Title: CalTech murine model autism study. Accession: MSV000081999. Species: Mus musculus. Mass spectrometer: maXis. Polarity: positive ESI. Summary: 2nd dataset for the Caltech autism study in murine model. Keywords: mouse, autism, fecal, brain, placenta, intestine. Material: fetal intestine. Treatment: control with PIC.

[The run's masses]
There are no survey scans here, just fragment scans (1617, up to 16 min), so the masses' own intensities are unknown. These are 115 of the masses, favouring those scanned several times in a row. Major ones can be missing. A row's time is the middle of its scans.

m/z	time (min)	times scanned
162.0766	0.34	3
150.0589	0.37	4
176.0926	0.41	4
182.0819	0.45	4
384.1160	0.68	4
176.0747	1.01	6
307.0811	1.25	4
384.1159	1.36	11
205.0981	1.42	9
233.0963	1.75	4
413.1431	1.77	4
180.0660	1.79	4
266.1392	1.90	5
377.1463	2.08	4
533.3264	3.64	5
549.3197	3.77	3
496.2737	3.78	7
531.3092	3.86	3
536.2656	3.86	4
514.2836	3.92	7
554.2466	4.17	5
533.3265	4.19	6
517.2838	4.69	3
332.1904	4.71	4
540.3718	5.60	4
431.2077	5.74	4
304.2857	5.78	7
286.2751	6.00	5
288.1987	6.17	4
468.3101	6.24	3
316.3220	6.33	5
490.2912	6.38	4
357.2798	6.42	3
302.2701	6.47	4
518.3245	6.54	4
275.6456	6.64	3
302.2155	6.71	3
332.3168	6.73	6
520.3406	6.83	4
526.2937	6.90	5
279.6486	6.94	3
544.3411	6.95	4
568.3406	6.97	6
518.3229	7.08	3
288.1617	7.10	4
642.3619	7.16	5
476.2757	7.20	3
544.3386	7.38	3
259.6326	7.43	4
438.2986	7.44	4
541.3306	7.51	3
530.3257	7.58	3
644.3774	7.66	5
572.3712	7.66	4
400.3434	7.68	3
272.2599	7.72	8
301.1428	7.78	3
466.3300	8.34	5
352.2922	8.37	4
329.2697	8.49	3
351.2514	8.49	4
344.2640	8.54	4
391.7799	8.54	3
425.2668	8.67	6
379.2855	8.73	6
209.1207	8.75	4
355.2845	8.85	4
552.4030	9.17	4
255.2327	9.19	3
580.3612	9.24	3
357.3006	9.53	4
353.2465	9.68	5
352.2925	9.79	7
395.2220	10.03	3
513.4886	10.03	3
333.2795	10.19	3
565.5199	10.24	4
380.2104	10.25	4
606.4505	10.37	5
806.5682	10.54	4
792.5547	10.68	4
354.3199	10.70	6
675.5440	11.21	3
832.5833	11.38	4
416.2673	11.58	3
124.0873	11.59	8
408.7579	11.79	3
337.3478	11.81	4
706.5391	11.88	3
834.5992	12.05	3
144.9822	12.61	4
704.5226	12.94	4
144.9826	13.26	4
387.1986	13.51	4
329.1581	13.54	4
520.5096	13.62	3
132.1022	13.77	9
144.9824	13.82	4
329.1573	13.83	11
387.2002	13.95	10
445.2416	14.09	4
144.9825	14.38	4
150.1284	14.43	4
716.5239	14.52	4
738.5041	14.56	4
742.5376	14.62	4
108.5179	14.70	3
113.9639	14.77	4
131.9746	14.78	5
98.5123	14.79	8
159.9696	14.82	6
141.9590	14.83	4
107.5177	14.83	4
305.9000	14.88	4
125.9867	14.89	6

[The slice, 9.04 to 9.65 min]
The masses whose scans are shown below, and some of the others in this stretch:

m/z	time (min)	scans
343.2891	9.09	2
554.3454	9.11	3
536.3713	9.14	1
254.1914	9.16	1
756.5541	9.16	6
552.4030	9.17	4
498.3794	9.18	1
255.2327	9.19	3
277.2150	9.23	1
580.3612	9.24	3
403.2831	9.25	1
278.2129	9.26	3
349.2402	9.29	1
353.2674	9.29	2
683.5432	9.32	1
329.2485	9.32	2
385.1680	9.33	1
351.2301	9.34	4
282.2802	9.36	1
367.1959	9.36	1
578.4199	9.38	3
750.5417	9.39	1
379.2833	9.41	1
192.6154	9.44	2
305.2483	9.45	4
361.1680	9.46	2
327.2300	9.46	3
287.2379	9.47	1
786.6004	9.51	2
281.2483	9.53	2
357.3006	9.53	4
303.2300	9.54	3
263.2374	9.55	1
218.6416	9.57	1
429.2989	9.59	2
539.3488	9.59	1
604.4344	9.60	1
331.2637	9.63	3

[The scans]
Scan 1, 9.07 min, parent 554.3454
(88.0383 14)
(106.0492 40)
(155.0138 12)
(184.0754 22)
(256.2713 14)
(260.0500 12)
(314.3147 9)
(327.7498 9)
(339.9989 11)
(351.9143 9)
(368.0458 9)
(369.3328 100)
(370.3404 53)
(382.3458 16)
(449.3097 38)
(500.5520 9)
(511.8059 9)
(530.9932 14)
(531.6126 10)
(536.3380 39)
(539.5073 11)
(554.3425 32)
The ion is C26H53NO9P+.

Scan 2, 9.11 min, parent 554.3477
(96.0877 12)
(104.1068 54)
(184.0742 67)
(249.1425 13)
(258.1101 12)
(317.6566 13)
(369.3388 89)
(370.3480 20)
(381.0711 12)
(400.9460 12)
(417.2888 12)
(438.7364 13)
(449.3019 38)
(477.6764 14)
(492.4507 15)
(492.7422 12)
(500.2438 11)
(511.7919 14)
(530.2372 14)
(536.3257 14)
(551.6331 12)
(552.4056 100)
The ion is C26H53NO9P+. This scan alone may not settle the call.

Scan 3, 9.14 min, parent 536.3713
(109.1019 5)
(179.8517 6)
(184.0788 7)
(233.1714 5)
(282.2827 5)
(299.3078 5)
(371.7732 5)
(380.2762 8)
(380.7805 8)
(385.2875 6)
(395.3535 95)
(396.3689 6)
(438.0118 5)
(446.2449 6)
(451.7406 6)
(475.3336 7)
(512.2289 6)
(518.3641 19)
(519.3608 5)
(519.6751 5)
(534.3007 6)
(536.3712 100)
The ion is C27H55NO7P+. Estimated probability 0.94. Class: Glycerophospholipids.
Fragment ions:
  536.3712 = C27H55NO7P+ precursor
  518.3641 = C27H53NO6P+ loss of H2O
  395.3535 = C25H47O3+ loss of C2H8NO4P
  385.2875 = C22H42O3P+ loss of C5H13NO4
  109.1019 = C8H13+

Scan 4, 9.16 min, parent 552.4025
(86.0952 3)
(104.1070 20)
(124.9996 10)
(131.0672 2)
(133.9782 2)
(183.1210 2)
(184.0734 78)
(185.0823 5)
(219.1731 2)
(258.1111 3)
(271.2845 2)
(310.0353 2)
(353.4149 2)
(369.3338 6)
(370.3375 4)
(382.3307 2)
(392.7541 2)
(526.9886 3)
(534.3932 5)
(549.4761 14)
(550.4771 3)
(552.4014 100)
LPC 20:0, C28H58NO7P, [M+H]+; lysophosphatidylcholine by its class-specific fragments.
Fragment ions:
  552.4014 = C28H59NO7P+ precursor
  534.3932 = C28H57NO6P+ loss of H2O
  258.1111 = C8H21NO6P+
  185.0823 = C9H13O4+
  184.0734 = C5H15NO4P+
  124.9996 = C2H6O4P+
  104.1070 = C5H14NO+

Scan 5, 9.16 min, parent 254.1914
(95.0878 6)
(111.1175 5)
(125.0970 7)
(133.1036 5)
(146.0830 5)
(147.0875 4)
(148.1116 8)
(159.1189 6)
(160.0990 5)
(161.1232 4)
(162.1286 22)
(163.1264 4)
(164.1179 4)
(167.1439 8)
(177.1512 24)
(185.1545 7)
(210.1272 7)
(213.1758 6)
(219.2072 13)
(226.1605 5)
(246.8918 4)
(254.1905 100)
Tentative composition C18H24N+.

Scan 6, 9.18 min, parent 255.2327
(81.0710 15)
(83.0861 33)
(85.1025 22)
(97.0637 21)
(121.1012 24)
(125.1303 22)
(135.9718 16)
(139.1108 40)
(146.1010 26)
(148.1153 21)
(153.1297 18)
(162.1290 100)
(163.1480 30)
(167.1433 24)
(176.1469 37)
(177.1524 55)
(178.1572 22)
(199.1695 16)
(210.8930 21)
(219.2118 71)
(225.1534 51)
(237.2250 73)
The ion is C16H31O2+.

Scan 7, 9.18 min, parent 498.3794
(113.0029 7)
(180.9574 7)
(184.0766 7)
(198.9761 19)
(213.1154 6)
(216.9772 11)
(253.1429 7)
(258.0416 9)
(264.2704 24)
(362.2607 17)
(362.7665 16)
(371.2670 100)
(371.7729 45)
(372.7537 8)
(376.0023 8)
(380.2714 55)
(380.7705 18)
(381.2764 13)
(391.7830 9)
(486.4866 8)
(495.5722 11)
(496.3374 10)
Tentative composition C28H52NO6+. Estimated probability 0.66.
Fragment ions:
  380.2714 = C26H36O2+•
  264.2704 = C18H34N+
  253.1429 = C14H21O4+
  184.0766 = C12H10NO+

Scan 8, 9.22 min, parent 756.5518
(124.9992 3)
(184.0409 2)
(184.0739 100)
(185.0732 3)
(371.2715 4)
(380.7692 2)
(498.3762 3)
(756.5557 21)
Lipid: PC 34:3 (C42H78NO8P, [M+H]+).
Fragment ions:
  756.5557 = C42H79NO8P+ precursor
  184.0739 = C5H15NO4P+

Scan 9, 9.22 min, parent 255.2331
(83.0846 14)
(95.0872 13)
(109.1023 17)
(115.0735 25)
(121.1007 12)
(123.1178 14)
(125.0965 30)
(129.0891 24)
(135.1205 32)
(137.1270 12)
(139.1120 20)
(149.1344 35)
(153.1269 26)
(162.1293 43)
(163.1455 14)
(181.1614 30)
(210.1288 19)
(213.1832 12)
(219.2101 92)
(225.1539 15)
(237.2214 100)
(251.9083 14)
The ion is C16H31O2+.

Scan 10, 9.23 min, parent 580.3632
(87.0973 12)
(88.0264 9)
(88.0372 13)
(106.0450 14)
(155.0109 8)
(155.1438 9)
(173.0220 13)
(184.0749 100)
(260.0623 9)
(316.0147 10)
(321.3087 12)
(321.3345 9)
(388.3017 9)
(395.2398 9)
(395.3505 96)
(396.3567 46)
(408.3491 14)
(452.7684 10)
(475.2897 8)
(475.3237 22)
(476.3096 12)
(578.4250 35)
Small ions: 155.1438 C10H19O+.

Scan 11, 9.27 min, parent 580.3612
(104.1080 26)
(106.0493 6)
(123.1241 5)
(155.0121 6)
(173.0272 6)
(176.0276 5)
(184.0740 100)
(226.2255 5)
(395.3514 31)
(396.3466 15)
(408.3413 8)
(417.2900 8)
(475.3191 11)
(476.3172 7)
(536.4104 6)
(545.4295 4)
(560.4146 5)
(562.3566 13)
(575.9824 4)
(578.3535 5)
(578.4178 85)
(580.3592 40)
Likely the lipid LPS 22:1 (C28H54NO9P, [M+H]+). Estimated probability 0.86.
Fragment ions:
  580.3592 = C28H55NO9P+ precursor
  475.3191 = C25H48O6P+ loss of C3H7NO3
  396.3466 = C24H46NO3+ loss of C4H9O6P
  395.3514 = C25H47O3+ loss of C3H8NO6P
  184.0740 = C5H15NO4P+
  106.0493 = C3H8NO3+
  104.1080 = C5H14NO+

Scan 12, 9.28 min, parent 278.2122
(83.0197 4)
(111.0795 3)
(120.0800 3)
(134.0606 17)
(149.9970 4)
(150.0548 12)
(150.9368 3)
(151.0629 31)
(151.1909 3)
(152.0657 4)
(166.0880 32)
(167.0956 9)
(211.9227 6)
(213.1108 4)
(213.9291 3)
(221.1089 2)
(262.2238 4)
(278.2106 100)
The ion is C17H28NO2+. This scan alone may not settle the call.

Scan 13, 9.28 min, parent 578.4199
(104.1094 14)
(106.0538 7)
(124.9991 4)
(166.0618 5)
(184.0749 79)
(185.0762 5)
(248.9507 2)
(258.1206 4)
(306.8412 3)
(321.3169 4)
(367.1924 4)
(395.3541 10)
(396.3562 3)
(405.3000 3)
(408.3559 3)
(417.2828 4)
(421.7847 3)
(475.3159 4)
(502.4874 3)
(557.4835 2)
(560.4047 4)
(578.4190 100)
The ion is C30H61NO7P+.

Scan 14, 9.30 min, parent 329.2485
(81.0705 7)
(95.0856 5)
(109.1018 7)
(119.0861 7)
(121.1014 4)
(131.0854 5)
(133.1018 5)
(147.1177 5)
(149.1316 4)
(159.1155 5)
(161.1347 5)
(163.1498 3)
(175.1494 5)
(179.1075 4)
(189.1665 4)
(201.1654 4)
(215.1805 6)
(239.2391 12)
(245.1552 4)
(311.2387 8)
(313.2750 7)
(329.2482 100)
The ion is C22H33O2+. Estimated probability 1.00.
Fragment ions:
  329.2482 = C22H33O2+ precursor
  311.2387 = C22H31O+ loss of H2O
  245.1552 = C16H21O2+ loss of C6H12
  215.1805 = C16H23+ loss of C6H10O2
  179.1075 = C11H15O2+ loss of C11H18
  175.1494 = C13H19+ loss of C9H14O2
  147.1177 = C11H15+ loss of C11H18O2
  133.1018 = C10H13+ loss of C12H20O2
  131.0854 = C10H11+ loss of C12H22O2
  121.1014 = C9H13+
  119.0861 = C9H11+
  109.1018 = C8H13+
  95.0856 = C7H11+
  81.0705 = C6H9+

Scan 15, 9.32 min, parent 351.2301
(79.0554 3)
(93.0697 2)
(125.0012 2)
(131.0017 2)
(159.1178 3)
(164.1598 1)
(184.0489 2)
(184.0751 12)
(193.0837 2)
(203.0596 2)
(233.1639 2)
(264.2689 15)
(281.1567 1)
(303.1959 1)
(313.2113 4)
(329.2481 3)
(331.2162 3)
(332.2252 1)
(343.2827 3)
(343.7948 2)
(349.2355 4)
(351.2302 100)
Small ions: 159.1178 C12H15+, 93.0697 C7H9+.

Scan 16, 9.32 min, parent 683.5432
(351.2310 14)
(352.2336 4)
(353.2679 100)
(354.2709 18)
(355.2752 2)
The ion is C38H76NaO8+. Estimated probability 0.95.
Fragment ions:
  353.2679 = C19H38NaO4+

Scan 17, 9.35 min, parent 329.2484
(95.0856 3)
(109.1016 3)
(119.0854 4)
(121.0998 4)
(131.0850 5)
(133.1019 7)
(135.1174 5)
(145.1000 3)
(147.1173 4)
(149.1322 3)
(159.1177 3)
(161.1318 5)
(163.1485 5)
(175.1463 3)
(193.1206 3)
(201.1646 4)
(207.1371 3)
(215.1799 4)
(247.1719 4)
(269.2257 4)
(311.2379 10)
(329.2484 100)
The ion is C22H33O2+. Estimated probability 1.00.
Fragment ions:
  329.2484 = C22H33O2+ precursor
  311.2379 = C22H31O+ loss of H2O
  215.1799 = C16H23+ loss of C6H10O2
  201.1646 = C15H21+ loss of C7H12O2
  163.1485 = C12H19+ loss of C10H14O2
  159.1177 = C12H15+ loss of C10H18O2
  149.1322 = C11H17+ loss of C11H16O2
  147.1173 = C11H15+ loss of C11H18O2
  135.1174 = C10H15+ loss of C12H18O2
  133.1019 = C10H13+ loss of C12H20O2
  131.0850 = C10H11+ loss of C12H22O2
  119.0854 = C9H11+
  109.1016 = C8H13+
  95.0856 = C7H11+

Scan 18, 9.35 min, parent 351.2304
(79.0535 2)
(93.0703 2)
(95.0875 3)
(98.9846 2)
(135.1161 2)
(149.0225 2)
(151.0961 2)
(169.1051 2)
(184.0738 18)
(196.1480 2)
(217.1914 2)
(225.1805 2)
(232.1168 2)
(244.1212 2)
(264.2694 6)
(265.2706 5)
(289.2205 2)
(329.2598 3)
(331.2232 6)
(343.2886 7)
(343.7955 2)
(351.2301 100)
Small ions: 93.0703 C7H9+.

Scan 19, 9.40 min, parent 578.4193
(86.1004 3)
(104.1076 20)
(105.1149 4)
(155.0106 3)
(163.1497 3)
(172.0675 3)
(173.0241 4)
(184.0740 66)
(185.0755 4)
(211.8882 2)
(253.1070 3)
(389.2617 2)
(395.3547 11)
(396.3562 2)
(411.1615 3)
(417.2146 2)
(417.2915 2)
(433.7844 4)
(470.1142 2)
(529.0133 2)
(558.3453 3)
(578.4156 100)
Fragments are those of a lysophosphatidylcholine. Mass fits LPC 22:1, C30H60NO7P, as [M+H]+. The chain is known only by its carbons and double bonds.
Fragment ions:
  578.4156 = C30H61NO7P+ precursor
  395.3547 = C25H47O3+ loss of C5H14NO4P
  184.0740 = C5H15NO4P+
  155.0106 = C3H8O5P+
  104.1076 = C5H14NO+

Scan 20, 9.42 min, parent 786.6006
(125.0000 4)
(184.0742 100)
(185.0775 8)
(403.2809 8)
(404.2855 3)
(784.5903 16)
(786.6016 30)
Fragments are those of a phosphatidylcholine. Mass fits PC 36:2, C44H84NO8P, as [M+H]+.
Fragment ions:
  786.6016 = C44H85NO8P+ precursor
  184.0742 = C5H15NO4P+
  125.0000 = C2H6O4P+

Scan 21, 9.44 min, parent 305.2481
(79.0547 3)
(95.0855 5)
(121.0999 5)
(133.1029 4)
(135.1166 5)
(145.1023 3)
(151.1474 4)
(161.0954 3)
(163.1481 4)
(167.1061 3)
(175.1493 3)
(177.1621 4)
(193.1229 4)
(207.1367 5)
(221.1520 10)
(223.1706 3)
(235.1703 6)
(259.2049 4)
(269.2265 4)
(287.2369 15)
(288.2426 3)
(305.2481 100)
The ion is C20H33O2+. Estimated probability 1.00. Class: Fatty Acyls.
Fragment ions:
  305.2481 = C20H33O2+ precursor
  287.2369 = C20H31O+ loss of H2O
  269.2265 = C20H29+ loss of 2 H2O
  235.1703 = C15H23O2+ loss of C5H10
  223.1706 = C14H23O2+ loss of C6H10
  193.1229 = C12H17O2+ loss of C8H16
  175.1493 = C13H19+ loss of C7H14O2
  167.1061 = C10H15O2+ loss of C10H18
  163.1481 = C12H19+ loss of C8H14O2
  145.1023 = C11H13+ loss of C9H20O2
  135.1166 = C10H15+ loss of C10H18O2
  95.0855 = C7H11+
  79.0547 = C6H7+

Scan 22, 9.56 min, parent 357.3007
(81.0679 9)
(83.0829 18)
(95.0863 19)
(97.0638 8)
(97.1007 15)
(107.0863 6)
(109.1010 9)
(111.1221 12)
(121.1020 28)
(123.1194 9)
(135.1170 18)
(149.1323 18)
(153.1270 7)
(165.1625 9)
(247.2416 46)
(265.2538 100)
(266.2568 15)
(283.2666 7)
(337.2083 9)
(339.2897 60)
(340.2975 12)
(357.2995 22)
C21H40O4, [M+H]+: MG 18:1 or an isomer (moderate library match). The chain is known only by its carbons and double bonds. Class: monoacylglycerol.
Fragment ions:
  357.2995 = C21H41O4+ precursor
  339.2897 = C21H39O3+ loss of H2O
  265.2538 = C18H33O+ loss of C3H8O3
  247.2416 = C18H31+
  153.1270 = C10H17O+
  149.1323 = C11H17+
  135.1170 = C10H15+
  121.1020 = C9H13+
  109.1010 = C8H13+
  107.0863 = C8H11+
  97.1007 = C7H13+
  95.0863 = C7H11+

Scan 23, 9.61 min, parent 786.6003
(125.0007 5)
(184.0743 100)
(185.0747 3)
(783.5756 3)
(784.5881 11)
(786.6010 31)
Level 3: PC 36:2 | C44H84NO8P | [M+H]+.
Fragment ions:
  786.6010 = C44H85NO8P+ precursor
  184.0743 = C5H15NO4P+
  125.0007 = C2H6O4P+

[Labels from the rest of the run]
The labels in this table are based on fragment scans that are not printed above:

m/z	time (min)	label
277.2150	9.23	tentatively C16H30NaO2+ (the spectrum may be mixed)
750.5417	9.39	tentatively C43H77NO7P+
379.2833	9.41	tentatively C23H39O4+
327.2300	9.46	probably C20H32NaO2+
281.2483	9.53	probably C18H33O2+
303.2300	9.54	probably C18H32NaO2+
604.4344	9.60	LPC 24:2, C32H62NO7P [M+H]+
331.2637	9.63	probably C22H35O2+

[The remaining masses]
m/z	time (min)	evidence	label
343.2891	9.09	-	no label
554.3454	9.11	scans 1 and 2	probably C26H53NO9P+
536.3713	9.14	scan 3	C27H55NO7P+
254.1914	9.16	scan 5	tentatively C18H24N+
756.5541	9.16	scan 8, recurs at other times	PC 34:3, C42H78NO8P [M+H]+ (perhaps background, or a peak's tail)
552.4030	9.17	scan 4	LPC 20:0, C28H58NO7P [M+H]+
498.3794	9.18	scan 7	tentatively C28H52NO6+
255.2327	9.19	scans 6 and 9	probably C16H31O2+
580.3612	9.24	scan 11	likely LPS 22:1, C28H54NO9P [M+H]+
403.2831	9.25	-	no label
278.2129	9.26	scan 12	probably C17H28NO2+
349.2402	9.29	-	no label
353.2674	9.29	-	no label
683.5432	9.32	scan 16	C38H76NaO8+
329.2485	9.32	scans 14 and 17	C22H33O2+
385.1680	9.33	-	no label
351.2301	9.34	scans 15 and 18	no label
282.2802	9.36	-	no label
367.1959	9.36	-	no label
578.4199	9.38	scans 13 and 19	LPC 22:1, C30H60NO7P [M+H]+
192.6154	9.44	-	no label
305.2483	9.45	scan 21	C20H33O2+
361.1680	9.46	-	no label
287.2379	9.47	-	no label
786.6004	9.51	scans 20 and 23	PC 36:2, C44H84NO8P [M+H]+
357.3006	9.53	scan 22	tentatively MG 18:1 or an isomer, C21H40O4 [M+H]+
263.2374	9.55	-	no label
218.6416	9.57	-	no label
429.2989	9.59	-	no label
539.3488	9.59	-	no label